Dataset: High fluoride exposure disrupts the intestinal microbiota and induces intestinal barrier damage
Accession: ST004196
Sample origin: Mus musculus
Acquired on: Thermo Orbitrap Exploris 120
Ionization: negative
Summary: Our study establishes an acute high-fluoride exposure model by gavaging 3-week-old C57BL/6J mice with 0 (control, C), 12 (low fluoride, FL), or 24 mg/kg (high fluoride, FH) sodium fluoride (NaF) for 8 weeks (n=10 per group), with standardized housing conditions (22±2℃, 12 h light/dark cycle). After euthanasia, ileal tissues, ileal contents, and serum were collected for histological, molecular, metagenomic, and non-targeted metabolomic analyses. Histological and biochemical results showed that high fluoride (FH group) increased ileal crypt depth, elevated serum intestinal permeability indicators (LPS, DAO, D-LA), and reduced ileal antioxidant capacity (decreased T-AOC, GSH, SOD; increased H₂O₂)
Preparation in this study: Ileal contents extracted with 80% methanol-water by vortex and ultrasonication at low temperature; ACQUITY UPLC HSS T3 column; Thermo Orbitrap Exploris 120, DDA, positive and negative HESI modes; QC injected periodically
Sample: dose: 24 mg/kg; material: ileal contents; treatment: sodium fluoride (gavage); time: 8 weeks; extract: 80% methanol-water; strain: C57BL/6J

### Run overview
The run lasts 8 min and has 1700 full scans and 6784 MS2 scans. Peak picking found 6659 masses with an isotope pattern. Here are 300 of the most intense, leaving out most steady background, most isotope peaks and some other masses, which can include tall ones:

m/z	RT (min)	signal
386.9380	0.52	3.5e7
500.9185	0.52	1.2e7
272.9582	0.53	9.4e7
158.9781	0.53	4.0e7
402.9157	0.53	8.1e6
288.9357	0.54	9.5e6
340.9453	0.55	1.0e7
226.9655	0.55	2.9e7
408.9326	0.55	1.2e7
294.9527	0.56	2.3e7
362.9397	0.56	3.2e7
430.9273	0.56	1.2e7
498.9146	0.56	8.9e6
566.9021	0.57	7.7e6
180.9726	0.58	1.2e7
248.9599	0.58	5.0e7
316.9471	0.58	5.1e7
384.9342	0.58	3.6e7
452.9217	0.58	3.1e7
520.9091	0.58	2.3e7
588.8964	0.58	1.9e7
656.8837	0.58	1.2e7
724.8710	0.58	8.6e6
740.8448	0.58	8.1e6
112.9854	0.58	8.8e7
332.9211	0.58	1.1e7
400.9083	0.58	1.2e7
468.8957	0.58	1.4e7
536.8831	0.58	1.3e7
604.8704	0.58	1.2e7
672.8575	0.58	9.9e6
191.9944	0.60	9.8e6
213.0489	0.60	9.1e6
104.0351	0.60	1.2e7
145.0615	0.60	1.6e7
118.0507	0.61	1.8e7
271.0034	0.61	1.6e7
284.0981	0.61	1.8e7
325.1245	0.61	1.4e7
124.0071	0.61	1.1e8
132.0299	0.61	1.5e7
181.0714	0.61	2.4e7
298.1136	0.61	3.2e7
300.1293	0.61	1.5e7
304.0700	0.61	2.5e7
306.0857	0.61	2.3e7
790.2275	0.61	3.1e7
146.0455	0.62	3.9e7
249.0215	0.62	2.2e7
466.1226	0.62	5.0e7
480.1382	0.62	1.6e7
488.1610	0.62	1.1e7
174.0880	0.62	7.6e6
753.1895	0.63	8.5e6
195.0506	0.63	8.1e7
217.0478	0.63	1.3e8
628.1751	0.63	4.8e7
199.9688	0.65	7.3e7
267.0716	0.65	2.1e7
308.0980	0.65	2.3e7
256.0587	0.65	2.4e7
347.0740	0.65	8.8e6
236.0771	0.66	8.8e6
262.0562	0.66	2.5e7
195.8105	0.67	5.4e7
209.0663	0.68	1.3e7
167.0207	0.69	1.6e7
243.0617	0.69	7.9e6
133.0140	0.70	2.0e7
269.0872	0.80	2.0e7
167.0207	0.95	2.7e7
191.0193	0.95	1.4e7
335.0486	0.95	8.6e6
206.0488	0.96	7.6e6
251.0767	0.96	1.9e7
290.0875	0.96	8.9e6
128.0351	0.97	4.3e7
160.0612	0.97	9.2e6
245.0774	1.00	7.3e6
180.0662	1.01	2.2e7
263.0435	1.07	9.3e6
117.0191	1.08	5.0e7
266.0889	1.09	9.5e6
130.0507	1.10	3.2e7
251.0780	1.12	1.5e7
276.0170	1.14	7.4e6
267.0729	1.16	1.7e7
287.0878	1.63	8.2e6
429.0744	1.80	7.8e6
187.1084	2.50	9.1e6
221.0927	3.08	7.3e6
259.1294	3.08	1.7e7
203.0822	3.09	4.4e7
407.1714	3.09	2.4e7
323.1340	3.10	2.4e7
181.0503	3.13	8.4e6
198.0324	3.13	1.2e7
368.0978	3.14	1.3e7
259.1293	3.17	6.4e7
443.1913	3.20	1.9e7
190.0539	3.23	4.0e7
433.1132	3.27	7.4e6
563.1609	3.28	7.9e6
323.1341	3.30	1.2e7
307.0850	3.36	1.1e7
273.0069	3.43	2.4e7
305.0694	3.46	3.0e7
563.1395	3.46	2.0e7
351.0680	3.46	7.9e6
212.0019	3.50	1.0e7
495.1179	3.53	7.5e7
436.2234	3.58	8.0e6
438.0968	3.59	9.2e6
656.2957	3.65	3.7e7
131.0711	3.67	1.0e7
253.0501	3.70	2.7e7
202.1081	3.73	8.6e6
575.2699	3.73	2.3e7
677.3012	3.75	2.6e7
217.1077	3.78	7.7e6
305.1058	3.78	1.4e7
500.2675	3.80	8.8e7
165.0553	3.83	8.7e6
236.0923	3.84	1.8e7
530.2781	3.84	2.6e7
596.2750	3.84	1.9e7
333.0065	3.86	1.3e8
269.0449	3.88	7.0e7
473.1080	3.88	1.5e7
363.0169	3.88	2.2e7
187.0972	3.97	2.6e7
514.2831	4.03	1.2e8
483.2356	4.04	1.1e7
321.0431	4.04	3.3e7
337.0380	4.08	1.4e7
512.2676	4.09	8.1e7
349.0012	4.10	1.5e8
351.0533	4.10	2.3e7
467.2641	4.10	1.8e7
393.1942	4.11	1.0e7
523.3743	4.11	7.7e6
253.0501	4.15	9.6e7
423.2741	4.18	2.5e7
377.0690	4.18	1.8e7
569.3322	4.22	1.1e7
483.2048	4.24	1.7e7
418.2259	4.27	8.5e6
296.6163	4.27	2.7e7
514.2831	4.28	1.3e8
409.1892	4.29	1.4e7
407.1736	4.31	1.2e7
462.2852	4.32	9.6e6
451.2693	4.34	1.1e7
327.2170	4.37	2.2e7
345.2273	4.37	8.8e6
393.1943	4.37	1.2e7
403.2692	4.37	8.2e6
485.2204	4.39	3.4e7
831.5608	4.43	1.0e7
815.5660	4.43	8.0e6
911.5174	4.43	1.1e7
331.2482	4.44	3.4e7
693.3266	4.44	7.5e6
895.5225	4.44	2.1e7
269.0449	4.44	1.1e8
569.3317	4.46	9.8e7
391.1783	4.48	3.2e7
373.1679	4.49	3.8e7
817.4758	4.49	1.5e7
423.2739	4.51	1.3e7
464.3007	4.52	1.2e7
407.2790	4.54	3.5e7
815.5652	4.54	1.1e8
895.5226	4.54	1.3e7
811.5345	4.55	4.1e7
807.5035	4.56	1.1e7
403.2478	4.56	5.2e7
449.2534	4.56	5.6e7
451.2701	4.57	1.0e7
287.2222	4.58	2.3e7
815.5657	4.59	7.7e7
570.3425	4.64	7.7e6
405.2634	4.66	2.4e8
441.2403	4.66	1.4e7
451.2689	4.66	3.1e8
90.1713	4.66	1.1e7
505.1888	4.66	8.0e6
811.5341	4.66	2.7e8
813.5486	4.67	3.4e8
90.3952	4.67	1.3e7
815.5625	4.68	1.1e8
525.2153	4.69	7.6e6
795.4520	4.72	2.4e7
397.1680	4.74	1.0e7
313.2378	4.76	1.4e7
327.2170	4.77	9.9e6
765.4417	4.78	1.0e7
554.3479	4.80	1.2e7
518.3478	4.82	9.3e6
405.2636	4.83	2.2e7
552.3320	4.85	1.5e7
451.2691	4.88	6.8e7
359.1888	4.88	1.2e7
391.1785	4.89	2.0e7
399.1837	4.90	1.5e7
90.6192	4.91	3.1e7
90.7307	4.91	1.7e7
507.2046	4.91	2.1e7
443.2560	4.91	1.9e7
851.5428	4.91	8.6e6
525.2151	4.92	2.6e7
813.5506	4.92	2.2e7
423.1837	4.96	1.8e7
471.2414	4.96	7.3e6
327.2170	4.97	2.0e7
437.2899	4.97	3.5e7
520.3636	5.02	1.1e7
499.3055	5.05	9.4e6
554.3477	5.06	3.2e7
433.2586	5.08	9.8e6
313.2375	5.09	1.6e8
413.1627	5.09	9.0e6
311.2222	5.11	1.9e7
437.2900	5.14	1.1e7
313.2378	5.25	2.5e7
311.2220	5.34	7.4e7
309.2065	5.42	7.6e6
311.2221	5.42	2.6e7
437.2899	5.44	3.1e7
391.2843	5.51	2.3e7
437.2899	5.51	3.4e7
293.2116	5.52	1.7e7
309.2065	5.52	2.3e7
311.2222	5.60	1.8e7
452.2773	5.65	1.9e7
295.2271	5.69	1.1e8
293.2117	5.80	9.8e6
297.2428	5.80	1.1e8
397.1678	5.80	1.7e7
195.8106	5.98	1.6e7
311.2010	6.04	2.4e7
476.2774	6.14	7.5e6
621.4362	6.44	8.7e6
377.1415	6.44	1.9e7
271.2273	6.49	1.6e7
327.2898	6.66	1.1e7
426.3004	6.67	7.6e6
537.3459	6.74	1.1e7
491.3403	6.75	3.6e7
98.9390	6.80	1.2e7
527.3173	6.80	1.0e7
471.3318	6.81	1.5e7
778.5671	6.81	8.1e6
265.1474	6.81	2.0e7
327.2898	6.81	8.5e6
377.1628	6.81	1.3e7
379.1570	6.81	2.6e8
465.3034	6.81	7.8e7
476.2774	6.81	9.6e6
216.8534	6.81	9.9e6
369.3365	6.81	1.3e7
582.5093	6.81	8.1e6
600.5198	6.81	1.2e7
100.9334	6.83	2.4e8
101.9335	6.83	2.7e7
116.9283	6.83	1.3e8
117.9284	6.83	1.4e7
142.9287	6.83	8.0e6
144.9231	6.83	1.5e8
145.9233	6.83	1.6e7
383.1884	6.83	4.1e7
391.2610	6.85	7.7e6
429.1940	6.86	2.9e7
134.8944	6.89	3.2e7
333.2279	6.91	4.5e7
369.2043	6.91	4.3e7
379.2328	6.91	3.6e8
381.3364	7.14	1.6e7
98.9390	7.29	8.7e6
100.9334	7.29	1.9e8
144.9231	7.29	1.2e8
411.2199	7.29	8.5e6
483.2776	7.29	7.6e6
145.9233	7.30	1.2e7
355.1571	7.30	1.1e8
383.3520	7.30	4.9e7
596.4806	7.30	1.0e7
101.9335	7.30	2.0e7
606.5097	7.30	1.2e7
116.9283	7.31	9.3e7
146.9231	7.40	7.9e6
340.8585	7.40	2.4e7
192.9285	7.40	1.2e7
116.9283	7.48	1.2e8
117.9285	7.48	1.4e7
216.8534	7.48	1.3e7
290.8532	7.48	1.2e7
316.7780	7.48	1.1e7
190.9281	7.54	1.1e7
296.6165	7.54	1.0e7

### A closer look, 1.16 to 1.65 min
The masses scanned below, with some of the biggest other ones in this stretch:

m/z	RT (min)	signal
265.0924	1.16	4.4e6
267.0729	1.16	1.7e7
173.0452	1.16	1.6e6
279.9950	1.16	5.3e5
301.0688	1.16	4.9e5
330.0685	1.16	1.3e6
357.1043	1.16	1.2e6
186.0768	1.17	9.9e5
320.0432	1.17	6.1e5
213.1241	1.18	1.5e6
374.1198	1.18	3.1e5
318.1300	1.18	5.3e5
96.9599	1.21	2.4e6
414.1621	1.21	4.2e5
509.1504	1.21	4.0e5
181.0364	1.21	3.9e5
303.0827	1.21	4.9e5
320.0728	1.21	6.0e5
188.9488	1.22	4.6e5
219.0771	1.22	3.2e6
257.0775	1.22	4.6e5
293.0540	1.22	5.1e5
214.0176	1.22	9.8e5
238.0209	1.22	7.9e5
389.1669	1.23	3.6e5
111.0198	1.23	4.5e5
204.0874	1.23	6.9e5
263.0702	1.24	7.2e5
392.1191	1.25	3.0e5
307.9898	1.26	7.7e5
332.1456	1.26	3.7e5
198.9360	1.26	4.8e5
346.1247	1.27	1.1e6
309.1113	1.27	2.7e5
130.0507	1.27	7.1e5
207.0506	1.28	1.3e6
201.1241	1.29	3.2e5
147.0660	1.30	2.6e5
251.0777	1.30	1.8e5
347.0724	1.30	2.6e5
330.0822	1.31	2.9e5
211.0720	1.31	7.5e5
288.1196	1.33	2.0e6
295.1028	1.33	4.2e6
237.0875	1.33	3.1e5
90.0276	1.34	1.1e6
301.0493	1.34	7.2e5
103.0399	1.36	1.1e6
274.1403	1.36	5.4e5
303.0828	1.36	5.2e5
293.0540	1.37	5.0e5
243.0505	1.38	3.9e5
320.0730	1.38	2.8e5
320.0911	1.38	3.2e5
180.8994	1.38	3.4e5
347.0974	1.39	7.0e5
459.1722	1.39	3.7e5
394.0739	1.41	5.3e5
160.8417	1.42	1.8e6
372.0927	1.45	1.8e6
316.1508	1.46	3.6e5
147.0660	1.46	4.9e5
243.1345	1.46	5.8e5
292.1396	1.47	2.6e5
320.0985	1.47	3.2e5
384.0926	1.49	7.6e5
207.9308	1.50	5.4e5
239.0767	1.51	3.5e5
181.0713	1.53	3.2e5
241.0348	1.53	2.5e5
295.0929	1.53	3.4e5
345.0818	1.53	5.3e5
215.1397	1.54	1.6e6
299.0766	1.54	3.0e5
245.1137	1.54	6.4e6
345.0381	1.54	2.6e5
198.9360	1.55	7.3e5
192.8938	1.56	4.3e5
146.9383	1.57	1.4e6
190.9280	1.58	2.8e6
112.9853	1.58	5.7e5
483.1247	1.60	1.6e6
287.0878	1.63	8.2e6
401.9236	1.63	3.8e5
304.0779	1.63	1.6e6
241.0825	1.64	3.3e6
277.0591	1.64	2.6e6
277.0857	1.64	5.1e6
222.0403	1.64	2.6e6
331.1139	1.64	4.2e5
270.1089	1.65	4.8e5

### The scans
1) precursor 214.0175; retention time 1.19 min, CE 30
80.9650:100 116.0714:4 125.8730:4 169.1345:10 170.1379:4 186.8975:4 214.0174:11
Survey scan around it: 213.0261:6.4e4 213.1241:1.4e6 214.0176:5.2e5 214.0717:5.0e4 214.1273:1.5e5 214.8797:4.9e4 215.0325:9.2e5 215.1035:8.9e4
C8H8NO4S-; most likely C8H9NO4S as [M-H]-. No structure assigned.
Fragment ions: 214.0174 precursor; 80.9650 HO3S-
Chance of each structure for C8H9NO4S [M-H]-: benzamidomethanesulfonic acid, O=C(NCS(=O)(=O)O)c1ccccc1, p=10%; not listed, p=90%

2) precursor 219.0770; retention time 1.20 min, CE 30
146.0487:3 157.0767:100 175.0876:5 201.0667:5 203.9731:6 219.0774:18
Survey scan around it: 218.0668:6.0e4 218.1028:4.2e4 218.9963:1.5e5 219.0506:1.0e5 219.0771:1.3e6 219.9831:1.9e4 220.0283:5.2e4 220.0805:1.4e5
C11H11N2O3-; most likely C11H12N2O3 as [M-H]-. No structure assigned.
Fragment ions: 219.0774 precursor; 201.0667 C11H9N2O2- (loss of H2O); 175.0876 C10H11N2O- (loss of CO2); 157.0767 C10H9N2- (loss of CH2O3)
Chance of each structure for C11H12N2O3 [M-H]-: O=C(O)C1CC2(O)c3ccccc3NC2N1, p=30%; Oxindolylalanine, NC(CC1C(=O)Nc2ccccc21)C(=O)O, p=20%; O=C(O)C1CC2c3ccccc3NOC2N1, p=6%; not listed, p=44%

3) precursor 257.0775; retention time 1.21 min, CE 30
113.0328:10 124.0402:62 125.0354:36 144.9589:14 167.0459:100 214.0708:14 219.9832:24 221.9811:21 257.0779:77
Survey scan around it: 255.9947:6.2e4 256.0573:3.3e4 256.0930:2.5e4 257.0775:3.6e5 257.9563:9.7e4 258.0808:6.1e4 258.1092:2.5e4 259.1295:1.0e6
[M-H]- of C10H14N2O6; best candidate, uncertain: 5-Methyluridine, Cc1cn(C2OC(CO)C(O)C2O)c(=O)[nH]c1=O.
Fragment ions: 257.0779 precursor; 214.0708 C9H12NO5- (loss of HNCO); 167.0459 C7H7N2O3- (loss of C3H6O3); 125.0354 C5H5N2O2-; 124.0402 C6H6NO2-
Chance of each structure for C10H14N2O6 [M-H]-: 5-Methyluridine, Cc1cn(C2OC(CO)C(O)C2O)c(=O)[nH]c1=O, p=57%; Cc1cn(C2OCC(O)(CO)C2O)c(=O)[nH]c1=O, p=5%; Cc1cn(C2(O)COC(CO)C2O)c(=O)[nH]c1=O, p=3%; 5-methyl-1-(3,4,5-trihydroxyoxan-2-yl)pyrimidine-2,4-dione, Cc1cn(C2OCC(O)C(O)C2O)c(=O)[nH]c1=O, p=3%; Cc1c(C2OC(CO)C(O)C2O)[nH]c(=O)[nH]c1=O, p=3%; not listed, p=29%

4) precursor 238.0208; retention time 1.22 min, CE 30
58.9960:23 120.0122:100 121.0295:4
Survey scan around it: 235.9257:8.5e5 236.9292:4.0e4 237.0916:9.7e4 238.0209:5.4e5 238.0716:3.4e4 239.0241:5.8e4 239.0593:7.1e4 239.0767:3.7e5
C7H12NO4S2-; most likely C7H13NO4S2 as [M-H]-. No structure assigned. Class: Carboxylic acids and derivatives.
Fragment ions: 120.0122 C3H6NO2S-; 58.9960 C2H3S-
Chance of each structure for C7H13NO4S2 [M-H]-: CSC(CC(=O)O)SCC(N)C(=O)O (in silico), p=13%; NC(CSCSCCC(=O)O)C(=O)O (in silico), p=6%; COC(=O)CCSSCC(N)C(=O)O (in silico), p=3%; not listed, p=78%

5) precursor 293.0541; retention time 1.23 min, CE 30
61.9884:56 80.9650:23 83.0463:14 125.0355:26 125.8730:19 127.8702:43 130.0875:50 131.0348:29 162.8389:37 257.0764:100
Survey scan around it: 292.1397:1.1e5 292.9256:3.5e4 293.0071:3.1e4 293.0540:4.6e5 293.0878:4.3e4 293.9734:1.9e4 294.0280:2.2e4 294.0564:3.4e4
Comes out with scan 3, and the two masses fit one molecule, C10H14N2O6, as [M-H]- there and [M+Cl]- here. The ion is then C10H14ClN2O6-.
Fragment ions: 257.0764 C10H13N2O6- (loss of HCl); 131.0348 C5H7O4-; 130.0875 C6H12NO2-; 125.0355 C5H5N2O2-

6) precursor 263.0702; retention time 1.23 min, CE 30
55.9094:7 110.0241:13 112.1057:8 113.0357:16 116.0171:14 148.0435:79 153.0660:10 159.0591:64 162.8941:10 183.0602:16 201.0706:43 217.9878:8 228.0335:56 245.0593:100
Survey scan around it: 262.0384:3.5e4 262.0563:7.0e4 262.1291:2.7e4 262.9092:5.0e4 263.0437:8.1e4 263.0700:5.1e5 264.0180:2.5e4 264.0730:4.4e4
C9H15N2O5S-; most likely C9H16N2O5S as [M-H]-. No structure assigned. Class: Carboxylic acids and derivatives.
Fragment ions: 245.0593 C9H13N2O4S- (loss of H2O); 228.0335 C9H10NO4S- (loss of H2O + NH3); 201.0706 C8H13N2O2S- (loss of CH2O3); 183.0602 C8H11N2OS- (loss of CH4O4); 159.0591 C6H11N2OS-; 153.0660 C7H9N2O2-; 148.0435 C5H10NO2S-; 116.0171 C4H6NOS-; 113.0357 C4H5N2O2-; 110.0241 C5H4NO2-
Chance of each structure for C9H16N2O5S [M-H]-: Asp-Met, CSCCC(NC(=O)C(N)CC(=O)O)C(=O)O, p=48%; not listed, p=52%

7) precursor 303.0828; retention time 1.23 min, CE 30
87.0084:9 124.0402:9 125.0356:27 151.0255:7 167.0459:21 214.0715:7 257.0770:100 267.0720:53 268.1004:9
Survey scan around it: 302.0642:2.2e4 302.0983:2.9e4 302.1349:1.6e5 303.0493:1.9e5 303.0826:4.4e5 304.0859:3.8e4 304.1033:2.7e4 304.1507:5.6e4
Comes out with scan 3, and the two masses fit one molecule, C10H14N2O6, as [M-H]- there and [M+HCOO]- here. That would make the ion C11H15N2O8-.
Fragment ions: 257.0770 C10H13N2O6- (loss of CH2O2); 214.0715 C9H12NO5- (loss of C2H3NO3); 167.0459 C7H7N2O3-; 151.0255 C4H7O6-; 125.0356 C5H5N2O2-; 124.0402 C6H6NO2-; 87.0084 C3H3O3-

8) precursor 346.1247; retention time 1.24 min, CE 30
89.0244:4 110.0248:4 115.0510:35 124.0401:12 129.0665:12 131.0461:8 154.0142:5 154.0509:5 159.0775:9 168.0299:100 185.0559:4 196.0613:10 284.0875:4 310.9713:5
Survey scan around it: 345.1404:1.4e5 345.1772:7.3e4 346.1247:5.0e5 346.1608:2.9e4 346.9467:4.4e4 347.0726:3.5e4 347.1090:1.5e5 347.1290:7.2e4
C13H20N3O8-; most likely C13H21N3O8 as [M-H]-. No structure assigned.
Fragment ions: 196.0613 C9H10NO4-; 168.0299 C7H6NO4-; 159.0775 C6H11N2O3-; 154.0509 C7H8NO3-; 154.0142 C6H4NO4-; 131.0461 C4H7N2O3-; 129.0665 C5H9N2O2-; 124.0401 C6H6NO2-; 115.0510 C4H7N2O2-; 89.0244 C3H5O3-
Chance of each structure for C13H21N3O8 [M-H]-: CC(=O)NC(C(=O)NC(CC(=O)O)C(=O)NC(C)C(=O)O)C(C)O (in silico), p=20%; not listed, p=80%

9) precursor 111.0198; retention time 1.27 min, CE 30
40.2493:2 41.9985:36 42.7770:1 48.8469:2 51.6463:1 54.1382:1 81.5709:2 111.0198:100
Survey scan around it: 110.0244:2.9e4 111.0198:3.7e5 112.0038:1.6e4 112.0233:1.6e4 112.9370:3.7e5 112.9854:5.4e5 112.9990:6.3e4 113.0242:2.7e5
C4H3N2O2-; most likely C4H4N2O2 as [M-H]-. No structure assigned. This scan alone may not settle the call.
Fragment ions: 111.0198 precursor; 41.9985 CNO- (loss of C3H3NO)

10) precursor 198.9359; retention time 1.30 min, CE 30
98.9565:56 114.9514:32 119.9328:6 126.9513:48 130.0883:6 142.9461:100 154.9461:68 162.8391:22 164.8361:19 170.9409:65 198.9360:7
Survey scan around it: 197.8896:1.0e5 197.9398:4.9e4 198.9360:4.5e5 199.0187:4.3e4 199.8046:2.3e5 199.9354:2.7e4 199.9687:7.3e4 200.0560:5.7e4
Likely inorganic or metal-containing ion.

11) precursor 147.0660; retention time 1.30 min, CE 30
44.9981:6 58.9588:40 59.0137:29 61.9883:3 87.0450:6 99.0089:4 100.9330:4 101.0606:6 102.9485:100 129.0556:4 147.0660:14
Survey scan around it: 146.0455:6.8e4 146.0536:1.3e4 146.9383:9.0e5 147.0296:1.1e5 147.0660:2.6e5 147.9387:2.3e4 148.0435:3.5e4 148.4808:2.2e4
Ion formula C6H11O4-; adduct and structure open. Much of the strong signal is not assigned to this ion. The spectrum may be mixed.

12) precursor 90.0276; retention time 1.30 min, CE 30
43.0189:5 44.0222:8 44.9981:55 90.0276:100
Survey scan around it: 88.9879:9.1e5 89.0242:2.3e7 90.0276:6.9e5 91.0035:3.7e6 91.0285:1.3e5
Ion formula C3H5O3-; adduct and structure open. The selected precursor is its M+1 isotope peak.

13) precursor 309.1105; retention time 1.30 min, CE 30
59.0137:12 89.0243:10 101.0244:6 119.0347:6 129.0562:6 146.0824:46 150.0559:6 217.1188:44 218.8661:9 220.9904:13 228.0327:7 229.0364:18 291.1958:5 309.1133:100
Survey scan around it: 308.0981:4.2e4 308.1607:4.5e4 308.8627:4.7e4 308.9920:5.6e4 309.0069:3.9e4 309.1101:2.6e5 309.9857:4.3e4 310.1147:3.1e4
Small ions: 146.0824 C6H12NO3-, 119.0347 C4H7O4-, 101.0244 C4H5O3-, 89.0243 C3H5O3-, 59.0137 C2H3O2-. Commonly read as 89.0243 (lactate), though other structures fit.

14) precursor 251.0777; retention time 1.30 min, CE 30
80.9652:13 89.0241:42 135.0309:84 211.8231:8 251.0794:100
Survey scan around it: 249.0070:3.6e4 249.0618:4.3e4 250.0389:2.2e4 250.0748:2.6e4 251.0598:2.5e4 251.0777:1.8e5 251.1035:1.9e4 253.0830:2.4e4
Ion formula C10H11N4O4-; adduct and structure open. This scan alone may not settle the call.
Fragment ions: 251.0794 precursor; 135.0309 C5H3N4O-; 89.0241 C3H5O3-

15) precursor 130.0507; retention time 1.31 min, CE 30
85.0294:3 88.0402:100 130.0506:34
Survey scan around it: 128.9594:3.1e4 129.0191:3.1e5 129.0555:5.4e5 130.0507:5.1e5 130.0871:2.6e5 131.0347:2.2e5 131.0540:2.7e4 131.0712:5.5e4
Ion formula C5H8NO3-; adduct and structure open. Class: Carboxylic acids and derivatives. This scan alone may not settle the call.
Fragment ions: 130.0506 precursor; 88.0402 C3H6NO2- (loss of C2H2O)

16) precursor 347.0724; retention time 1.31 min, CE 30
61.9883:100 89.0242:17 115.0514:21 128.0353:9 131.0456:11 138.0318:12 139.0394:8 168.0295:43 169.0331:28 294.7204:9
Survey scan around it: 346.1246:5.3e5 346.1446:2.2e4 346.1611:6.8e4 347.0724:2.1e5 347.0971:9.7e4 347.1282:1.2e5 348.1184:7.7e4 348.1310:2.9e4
Formula candidates: C12H15N2O10-, score 0.92. Under C12H15N2O10-: fragment formulas: 168.0295 C7H6NO4-, 139.0394 C7H7O3-, 131.0456 C4H7N2O3-, 128.0353 C5H6NO3-, 115.0514 C4H7N2O2-, 89.0242 C3H5O3-. The spectrum may be mixed.

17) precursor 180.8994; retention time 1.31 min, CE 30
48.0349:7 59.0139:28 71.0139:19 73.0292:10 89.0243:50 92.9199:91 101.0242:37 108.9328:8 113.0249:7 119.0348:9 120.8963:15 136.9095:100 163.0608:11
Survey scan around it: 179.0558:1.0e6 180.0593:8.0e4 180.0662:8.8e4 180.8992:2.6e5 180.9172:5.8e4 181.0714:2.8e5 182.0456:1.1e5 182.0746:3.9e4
Neutral losses: CO2 to 136.9095. The spectrum may be mixed.

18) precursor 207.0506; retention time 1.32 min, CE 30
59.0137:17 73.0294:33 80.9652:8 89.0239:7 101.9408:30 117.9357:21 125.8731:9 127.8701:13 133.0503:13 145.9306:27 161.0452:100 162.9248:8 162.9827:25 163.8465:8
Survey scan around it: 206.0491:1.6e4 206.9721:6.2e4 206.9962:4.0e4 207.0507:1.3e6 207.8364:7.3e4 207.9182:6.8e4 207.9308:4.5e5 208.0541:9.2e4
Ion formula C7H11O7-; adduct and structure open. This scan alone may not settle the call.
Fragment ions: 161.0452 C6H9O5- (loss of CH2O2); 133.0503 C5H9O4- (loss of C2H2O3); 89.0239 C3H5O3-; 73.0294 C3H5O2-; 59.0137 C2H3O2-

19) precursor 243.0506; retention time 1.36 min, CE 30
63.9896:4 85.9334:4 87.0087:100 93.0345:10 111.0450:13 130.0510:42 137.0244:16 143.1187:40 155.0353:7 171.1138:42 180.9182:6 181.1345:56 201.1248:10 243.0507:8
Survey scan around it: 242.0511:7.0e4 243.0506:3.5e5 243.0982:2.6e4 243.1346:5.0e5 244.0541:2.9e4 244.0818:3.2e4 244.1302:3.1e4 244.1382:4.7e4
C10H11O7-; most likely C10H12O7 as [M-H]-. No structure assigned. The spectrum may be mixed.

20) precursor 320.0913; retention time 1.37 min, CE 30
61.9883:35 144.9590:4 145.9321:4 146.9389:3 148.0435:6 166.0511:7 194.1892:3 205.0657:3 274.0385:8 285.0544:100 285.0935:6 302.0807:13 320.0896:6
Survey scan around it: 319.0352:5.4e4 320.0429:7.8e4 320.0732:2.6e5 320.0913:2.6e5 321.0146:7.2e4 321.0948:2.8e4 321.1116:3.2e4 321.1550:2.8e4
Neutral losses: H2O + NH3 to 285.0544. Formula candidates: C11H18N3O6S-, score 0.61; C19H14NO4-, score 0.39. Under C11H18N3O6S-: fragment formulas: 302.0807 C11H16N3O5S-, 285.0544 C11H13N2O5S-, 274.0385 C10H12NO6S-, 166.0511 C8H8NO3-, 148.0435 C5H10NO2S-, 144.9590 C4HO4S-. The spectrum may be mixed.

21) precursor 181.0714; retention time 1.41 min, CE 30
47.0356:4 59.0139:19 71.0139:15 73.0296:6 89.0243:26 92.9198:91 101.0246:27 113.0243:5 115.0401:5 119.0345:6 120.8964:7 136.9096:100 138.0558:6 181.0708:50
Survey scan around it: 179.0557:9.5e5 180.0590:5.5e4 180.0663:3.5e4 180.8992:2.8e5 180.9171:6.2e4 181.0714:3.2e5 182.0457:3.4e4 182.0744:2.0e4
Ion formula C6H13O6-; adduct and structure open. Much of the strong signal is not assigned to this ion. The spectrum may be mixed.

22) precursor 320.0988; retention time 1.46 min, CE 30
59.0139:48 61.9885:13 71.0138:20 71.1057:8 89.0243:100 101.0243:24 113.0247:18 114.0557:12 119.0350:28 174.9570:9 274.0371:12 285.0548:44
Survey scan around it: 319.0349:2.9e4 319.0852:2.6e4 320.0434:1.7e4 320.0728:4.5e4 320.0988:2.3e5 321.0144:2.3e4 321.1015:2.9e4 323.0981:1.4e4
Tentative composition C12H18NO9-.
Fragment ions: 119.0350 C4H7O4-; 114.0557 C5H8NO2-; 113.0247 C5H5O3-; 101.0243 C4H5O3-; 89.0243 C3H5O3-; 71.0138 C3H3O2-; 59.0139 C2H3O2-

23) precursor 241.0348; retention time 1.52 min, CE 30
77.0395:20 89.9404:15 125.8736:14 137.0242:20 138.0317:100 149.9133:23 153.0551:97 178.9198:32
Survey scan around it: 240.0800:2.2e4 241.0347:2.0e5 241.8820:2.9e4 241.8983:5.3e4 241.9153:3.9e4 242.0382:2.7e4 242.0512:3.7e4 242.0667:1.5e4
C10H9O7-; most likely C10H10O7 as [M-H]-. No structure assigned.
Fragment ions: 153.0551 C8H9O3- (loss of C2O4); 138.0317 C7H6O3-•; 137.0242 C7H5O3-; 77.0395 C6H5-

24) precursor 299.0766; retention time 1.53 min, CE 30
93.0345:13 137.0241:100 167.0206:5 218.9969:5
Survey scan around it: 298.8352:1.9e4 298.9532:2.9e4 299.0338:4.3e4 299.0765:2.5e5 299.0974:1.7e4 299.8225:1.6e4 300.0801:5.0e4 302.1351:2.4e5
C13H15O8-; most likely C13H16O8 as [M-H]-. No structure assigned.
Fragment ions: 137.0241 C7H5O3-; 93.0345 C6H5O-
Chance of each structure for C13H16O8 [M-H]-: O=C(O)c1ccccc1OC1OC(O)C(O)C(O)C1CO, p=14%; glucosyl salicylate, O=C(OC1OC(CO)C(O)C(O)C1O)c1ccccc1O, p=6%; 1-(4-Hydroxybenzoyl)glucose, O=C(OC1OC(CO)C(O)C(O)C1O)c1ccc(O)cc1, p=5%; Benzoic acid + 1O, O-Hex, O=C(O)c1ccc(OC2OC(CO)C(O)C(O)C2O)cc1, p=4%; not listed, p=71%

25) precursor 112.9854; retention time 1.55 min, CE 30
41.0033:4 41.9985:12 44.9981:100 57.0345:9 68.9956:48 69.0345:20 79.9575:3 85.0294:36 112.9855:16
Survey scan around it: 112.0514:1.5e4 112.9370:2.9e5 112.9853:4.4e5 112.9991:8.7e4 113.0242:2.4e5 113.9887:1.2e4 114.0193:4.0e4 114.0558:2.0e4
C2F3O2-; most likely C2HF3O2 as [M-H]-. No structure assigned. The spectrum may be mixed.

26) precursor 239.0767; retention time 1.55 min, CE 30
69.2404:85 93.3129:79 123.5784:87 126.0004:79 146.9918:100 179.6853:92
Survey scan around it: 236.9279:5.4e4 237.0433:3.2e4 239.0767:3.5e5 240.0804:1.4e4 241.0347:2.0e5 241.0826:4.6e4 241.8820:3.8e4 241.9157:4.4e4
Tentative composition C8H15O8-. This scan alone may not settle the call. Much of the strong signal is not assigned to this ion.

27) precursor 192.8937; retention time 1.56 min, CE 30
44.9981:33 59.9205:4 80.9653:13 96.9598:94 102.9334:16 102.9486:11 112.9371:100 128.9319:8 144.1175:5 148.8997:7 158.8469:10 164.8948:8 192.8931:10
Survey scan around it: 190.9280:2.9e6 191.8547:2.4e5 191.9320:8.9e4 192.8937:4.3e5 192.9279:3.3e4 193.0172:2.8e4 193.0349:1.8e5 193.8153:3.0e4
Likely inorganic or metal-containing ion.

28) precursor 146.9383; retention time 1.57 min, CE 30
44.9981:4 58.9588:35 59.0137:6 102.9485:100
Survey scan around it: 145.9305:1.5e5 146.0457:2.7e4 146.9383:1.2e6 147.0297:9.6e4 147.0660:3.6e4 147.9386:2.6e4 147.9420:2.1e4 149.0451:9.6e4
Likely iron adduct ion: FeC2H3O4-.

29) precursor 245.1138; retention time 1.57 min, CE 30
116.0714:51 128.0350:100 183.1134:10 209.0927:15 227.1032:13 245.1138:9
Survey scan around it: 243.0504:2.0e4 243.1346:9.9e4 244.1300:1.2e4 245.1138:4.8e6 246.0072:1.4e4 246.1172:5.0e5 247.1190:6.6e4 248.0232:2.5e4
Ion formula C10H17N2O5-; adduct and structure open.
Fragment ions: 245.1138 precursor; 227.1032 C10H15N2O4- (loss of H2O); 209.0927 C10H13N2O3- (loss of 2 H2O); 183.1134 C9H15N2O2- (loss of CH2O3); 128.0350 C5H6NO3-; 116.0714 C5H10NO2-

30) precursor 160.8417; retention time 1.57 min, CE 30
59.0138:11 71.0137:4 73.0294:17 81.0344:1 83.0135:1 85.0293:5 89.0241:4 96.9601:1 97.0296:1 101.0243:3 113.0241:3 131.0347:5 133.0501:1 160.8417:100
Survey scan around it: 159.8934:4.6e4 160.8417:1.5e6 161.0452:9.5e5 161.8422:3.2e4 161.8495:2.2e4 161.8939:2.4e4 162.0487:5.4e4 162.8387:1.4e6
No confident match or formula.

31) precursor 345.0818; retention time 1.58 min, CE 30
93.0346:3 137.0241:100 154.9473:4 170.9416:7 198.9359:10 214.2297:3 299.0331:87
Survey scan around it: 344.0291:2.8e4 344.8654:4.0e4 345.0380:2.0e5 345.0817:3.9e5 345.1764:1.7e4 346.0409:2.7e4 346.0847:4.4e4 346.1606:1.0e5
Comes out with scan 24, and together they fit one molecule, C13H16O8, as [M-H]- there and [M+HCOO]- here. The ion is then C14H17O10-.
Fragment ions: 137.0241 C7H5O3-

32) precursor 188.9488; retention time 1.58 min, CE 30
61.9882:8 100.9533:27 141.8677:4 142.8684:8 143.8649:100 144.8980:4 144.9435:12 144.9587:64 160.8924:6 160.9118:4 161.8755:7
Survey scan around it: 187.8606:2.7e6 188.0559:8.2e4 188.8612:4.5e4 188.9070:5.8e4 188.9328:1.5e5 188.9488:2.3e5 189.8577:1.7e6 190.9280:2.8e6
Likely inorganic or metal-containing ion. The spectrum may be mixed.

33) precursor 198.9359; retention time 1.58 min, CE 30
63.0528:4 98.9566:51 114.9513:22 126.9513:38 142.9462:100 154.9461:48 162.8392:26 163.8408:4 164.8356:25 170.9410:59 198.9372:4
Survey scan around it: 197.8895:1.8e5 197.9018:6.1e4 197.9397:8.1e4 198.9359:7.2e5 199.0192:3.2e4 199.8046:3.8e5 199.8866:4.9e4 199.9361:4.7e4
Likely inorganic or metal-containing ion.

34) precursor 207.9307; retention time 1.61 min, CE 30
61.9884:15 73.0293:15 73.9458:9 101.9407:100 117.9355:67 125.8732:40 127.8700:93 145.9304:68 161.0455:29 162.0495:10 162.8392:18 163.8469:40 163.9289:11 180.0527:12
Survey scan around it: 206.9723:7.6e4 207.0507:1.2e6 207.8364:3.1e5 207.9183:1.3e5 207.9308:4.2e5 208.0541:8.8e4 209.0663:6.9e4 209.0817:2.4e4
Likely inorganic or metal-containing ion. The spectrum may be mixed.

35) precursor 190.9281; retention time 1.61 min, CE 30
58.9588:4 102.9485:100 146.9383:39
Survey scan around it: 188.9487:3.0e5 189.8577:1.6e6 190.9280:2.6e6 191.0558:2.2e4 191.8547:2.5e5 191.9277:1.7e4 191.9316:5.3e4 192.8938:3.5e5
Likely inorganic or metal-containing ion.

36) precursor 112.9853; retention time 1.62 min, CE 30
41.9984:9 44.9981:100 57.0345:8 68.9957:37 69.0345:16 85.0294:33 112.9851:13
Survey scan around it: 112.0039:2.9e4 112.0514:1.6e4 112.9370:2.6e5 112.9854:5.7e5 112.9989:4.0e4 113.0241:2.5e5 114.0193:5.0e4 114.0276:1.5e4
C2F3O2-; most likely C2HF3O2 as [M-H]-. No structure assigned.

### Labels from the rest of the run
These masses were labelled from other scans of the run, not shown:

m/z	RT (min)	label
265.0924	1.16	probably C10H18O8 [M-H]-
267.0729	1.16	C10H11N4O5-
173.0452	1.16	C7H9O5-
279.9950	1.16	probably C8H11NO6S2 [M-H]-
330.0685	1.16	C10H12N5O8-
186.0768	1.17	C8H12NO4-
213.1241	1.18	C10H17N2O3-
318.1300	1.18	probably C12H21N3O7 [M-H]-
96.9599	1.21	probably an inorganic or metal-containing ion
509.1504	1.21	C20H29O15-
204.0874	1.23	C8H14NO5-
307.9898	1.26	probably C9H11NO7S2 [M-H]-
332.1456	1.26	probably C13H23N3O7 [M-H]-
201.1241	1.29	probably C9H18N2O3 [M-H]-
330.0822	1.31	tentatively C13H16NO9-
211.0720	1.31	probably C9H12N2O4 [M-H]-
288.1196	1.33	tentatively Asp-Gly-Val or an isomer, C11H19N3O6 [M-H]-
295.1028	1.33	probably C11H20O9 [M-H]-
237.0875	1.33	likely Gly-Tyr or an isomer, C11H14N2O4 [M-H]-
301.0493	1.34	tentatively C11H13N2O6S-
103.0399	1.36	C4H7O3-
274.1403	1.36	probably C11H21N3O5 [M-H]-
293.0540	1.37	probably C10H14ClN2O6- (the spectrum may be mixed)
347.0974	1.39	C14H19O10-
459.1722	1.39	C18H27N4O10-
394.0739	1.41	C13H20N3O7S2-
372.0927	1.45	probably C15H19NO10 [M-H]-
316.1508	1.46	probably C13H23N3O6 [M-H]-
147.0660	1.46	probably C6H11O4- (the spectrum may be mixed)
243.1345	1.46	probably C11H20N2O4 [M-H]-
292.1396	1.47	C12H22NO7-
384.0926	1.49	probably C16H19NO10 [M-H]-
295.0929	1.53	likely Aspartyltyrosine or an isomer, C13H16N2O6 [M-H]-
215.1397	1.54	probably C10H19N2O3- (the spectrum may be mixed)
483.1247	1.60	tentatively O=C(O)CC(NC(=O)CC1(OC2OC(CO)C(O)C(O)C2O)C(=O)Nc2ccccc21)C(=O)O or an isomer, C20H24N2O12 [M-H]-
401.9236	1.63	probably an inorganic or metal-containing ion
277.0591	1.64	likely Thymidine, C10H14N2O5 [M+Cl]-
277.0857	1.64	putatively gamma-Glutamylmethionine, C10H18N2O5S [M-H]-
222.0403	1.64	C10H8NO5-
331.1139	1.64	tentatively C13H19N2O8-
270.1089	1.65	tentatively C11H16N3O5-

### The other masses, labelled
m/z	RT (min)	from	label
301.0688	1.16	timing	probably [M+Cl]- of the molecule that gives 265.0924 (C10H18O8)
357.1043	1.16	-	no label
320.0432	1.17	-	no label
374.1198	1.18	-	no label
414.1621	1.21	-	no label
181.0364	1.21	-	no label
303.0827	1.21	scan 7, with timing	probably [M+HCOO]- of the molecule that gives 257.0775 (tentatively 5-Methyluridine)
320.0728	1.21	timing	probably [M+NO3]- of the molecule that gives 257.0775 (tentatively 5-Methyluridine)
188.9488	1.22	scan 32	probably an inorganic or metal-containing ion
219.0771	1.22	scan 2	probably C11H12N2O3 [M-H]-
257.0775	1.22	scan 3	tentatively 5-Methyluridine, C10H14N2O6 [M-H]-
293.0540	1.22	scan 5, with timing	probably [M+Cl]- of the molecule that gives 257.0775 (tentatively 5-Methyluridine)
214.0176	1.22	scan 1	probably C8H9NO4S [M-H]-
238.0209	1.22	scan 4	probably C7H13NO4S2 [M-H]-
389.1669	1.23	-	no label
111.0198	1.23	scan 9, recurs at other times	probably C4H4N2O2 [M-H]- (perhaps background, or a peak's tail)
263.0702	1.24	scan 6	probably C9H16N2O5S [M-H]-
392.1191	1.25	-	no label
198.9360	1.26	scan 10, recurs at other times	probably an inorganic or metal-containing ion (perhaps background, or a peak's tail)
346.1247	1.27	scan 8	probably C13H21N3O8 [M-H]-
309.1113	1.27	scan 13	no label
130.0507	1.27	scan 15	probably C5H8NO3-
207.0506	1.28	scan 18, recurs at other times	probably C7H11O7- (perhaps background, or a peak's tail)
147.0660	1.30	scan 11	probably C6H11O4- (the spectrum may be mixed)
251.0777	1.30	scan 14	probably C10H11N4O4-
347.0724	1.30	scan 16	no label
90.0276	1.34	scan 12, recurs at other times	perhaps an isotope peak of C3H5O3- (perhaps background, or a peak's tail)
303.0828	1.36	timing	probably [M+HCOO]- of the molecule that gives 293.0540 (C10H14N2O6)
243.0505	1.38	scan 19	probably C10H12O7 [M-H]- (the spectrum may be mixed)
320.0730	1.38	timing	probably [M+NO3]- of the molecule that gives 293.0540 (C10H14N2O6)
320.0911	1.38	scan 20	no label
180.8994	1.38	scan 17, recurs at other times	no label (perhaps background, or a peak's tail)
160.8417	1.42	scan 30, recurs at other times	no label (perhaps background, or a peak's tail)
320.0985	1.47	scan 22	tentatively C12H18NO9-
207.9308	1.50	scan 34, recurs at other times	probably an inorganic or metal-containing ion (perhaps background, or a peak's tail)
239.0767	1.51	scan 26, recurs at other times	tentatively C8H15O8- (the spectrum may be mixed) (perhaps background, or a peak's tail)
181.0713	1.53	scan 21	probably C6H13O6- (the spectrum may be mixed)
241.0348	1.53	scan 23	probably C10H10O7 [M-H]-
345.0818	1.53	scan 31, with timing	probably [M+HCOO]- of the molecule that gives 299.0766 (C13H16O8)
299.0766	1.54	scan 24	probably C13H16O8 [M-H]-
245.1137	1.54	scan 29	C10H17N2O5-
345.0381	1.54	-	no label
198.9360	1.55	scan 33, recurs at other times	probably an inorganic or metal-containing ion (perhaps background, or a peak's tail)
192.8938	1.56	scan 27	probably an inorganic or metal-containing ion
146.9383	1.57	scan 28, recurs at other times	probably an iron adduct ion (perhaps background, or a peak's tail)
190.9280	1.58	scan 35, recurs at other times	probably an inorganic or metal-containing ion (perhaps background, or a peak's tail)
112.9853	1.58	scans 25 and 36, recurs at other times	probably C2HF3O2 [M-H]- (the spectrum may be mixed) (perhaps background, or a peak's tail)
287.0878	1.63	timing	probably [M+HCOO]- of the molecule that gives 277.0591 (likely Thymidine)
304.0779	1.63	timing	probably [M+NO3]- of the molecule that gives 277.0591 (likely Thymidine)
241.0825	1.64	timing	probably [M-H]- of the molecule that gives 277.0591 (likely Thymidine)

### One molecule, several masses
- At 1.16 min, 2 masses probably come from one molecule, C10H18O8: 265.0924 [M-H]- and 301.0688 [M+Cl]-.
- At 1.22 min, 4 masses probably come from one molecule, tentatively 5-Methyluridine (C10H14N2O6): 257.0775 [M-H]-, 303.0827 [M+HCOO]-, 293.0540 [M+Cl]- and 320.0728 [M+NO3]-.
- At 1.37 min, 3 masses probably come from one molecule, C10H14N2O6: 293.0540 [M+Cl]-, 303.0828 [M+HCOO]- and 320.0730 [M+NO3]-.
- At 1.54 min, 2 masses probably come from one molecule, C13H16O8: 299.0766 [M-H]- and 345.0818 [M+HCOO]-.
- At 1.64 min, 4 masses probably come from one molecule, likely Thymidine (C10H14N2O5): 277.0591 [M+Cl]-, 241.0825 [M-H]-, 287.0878 [M+HCOO]- and 304.0779 [M+NO3]-.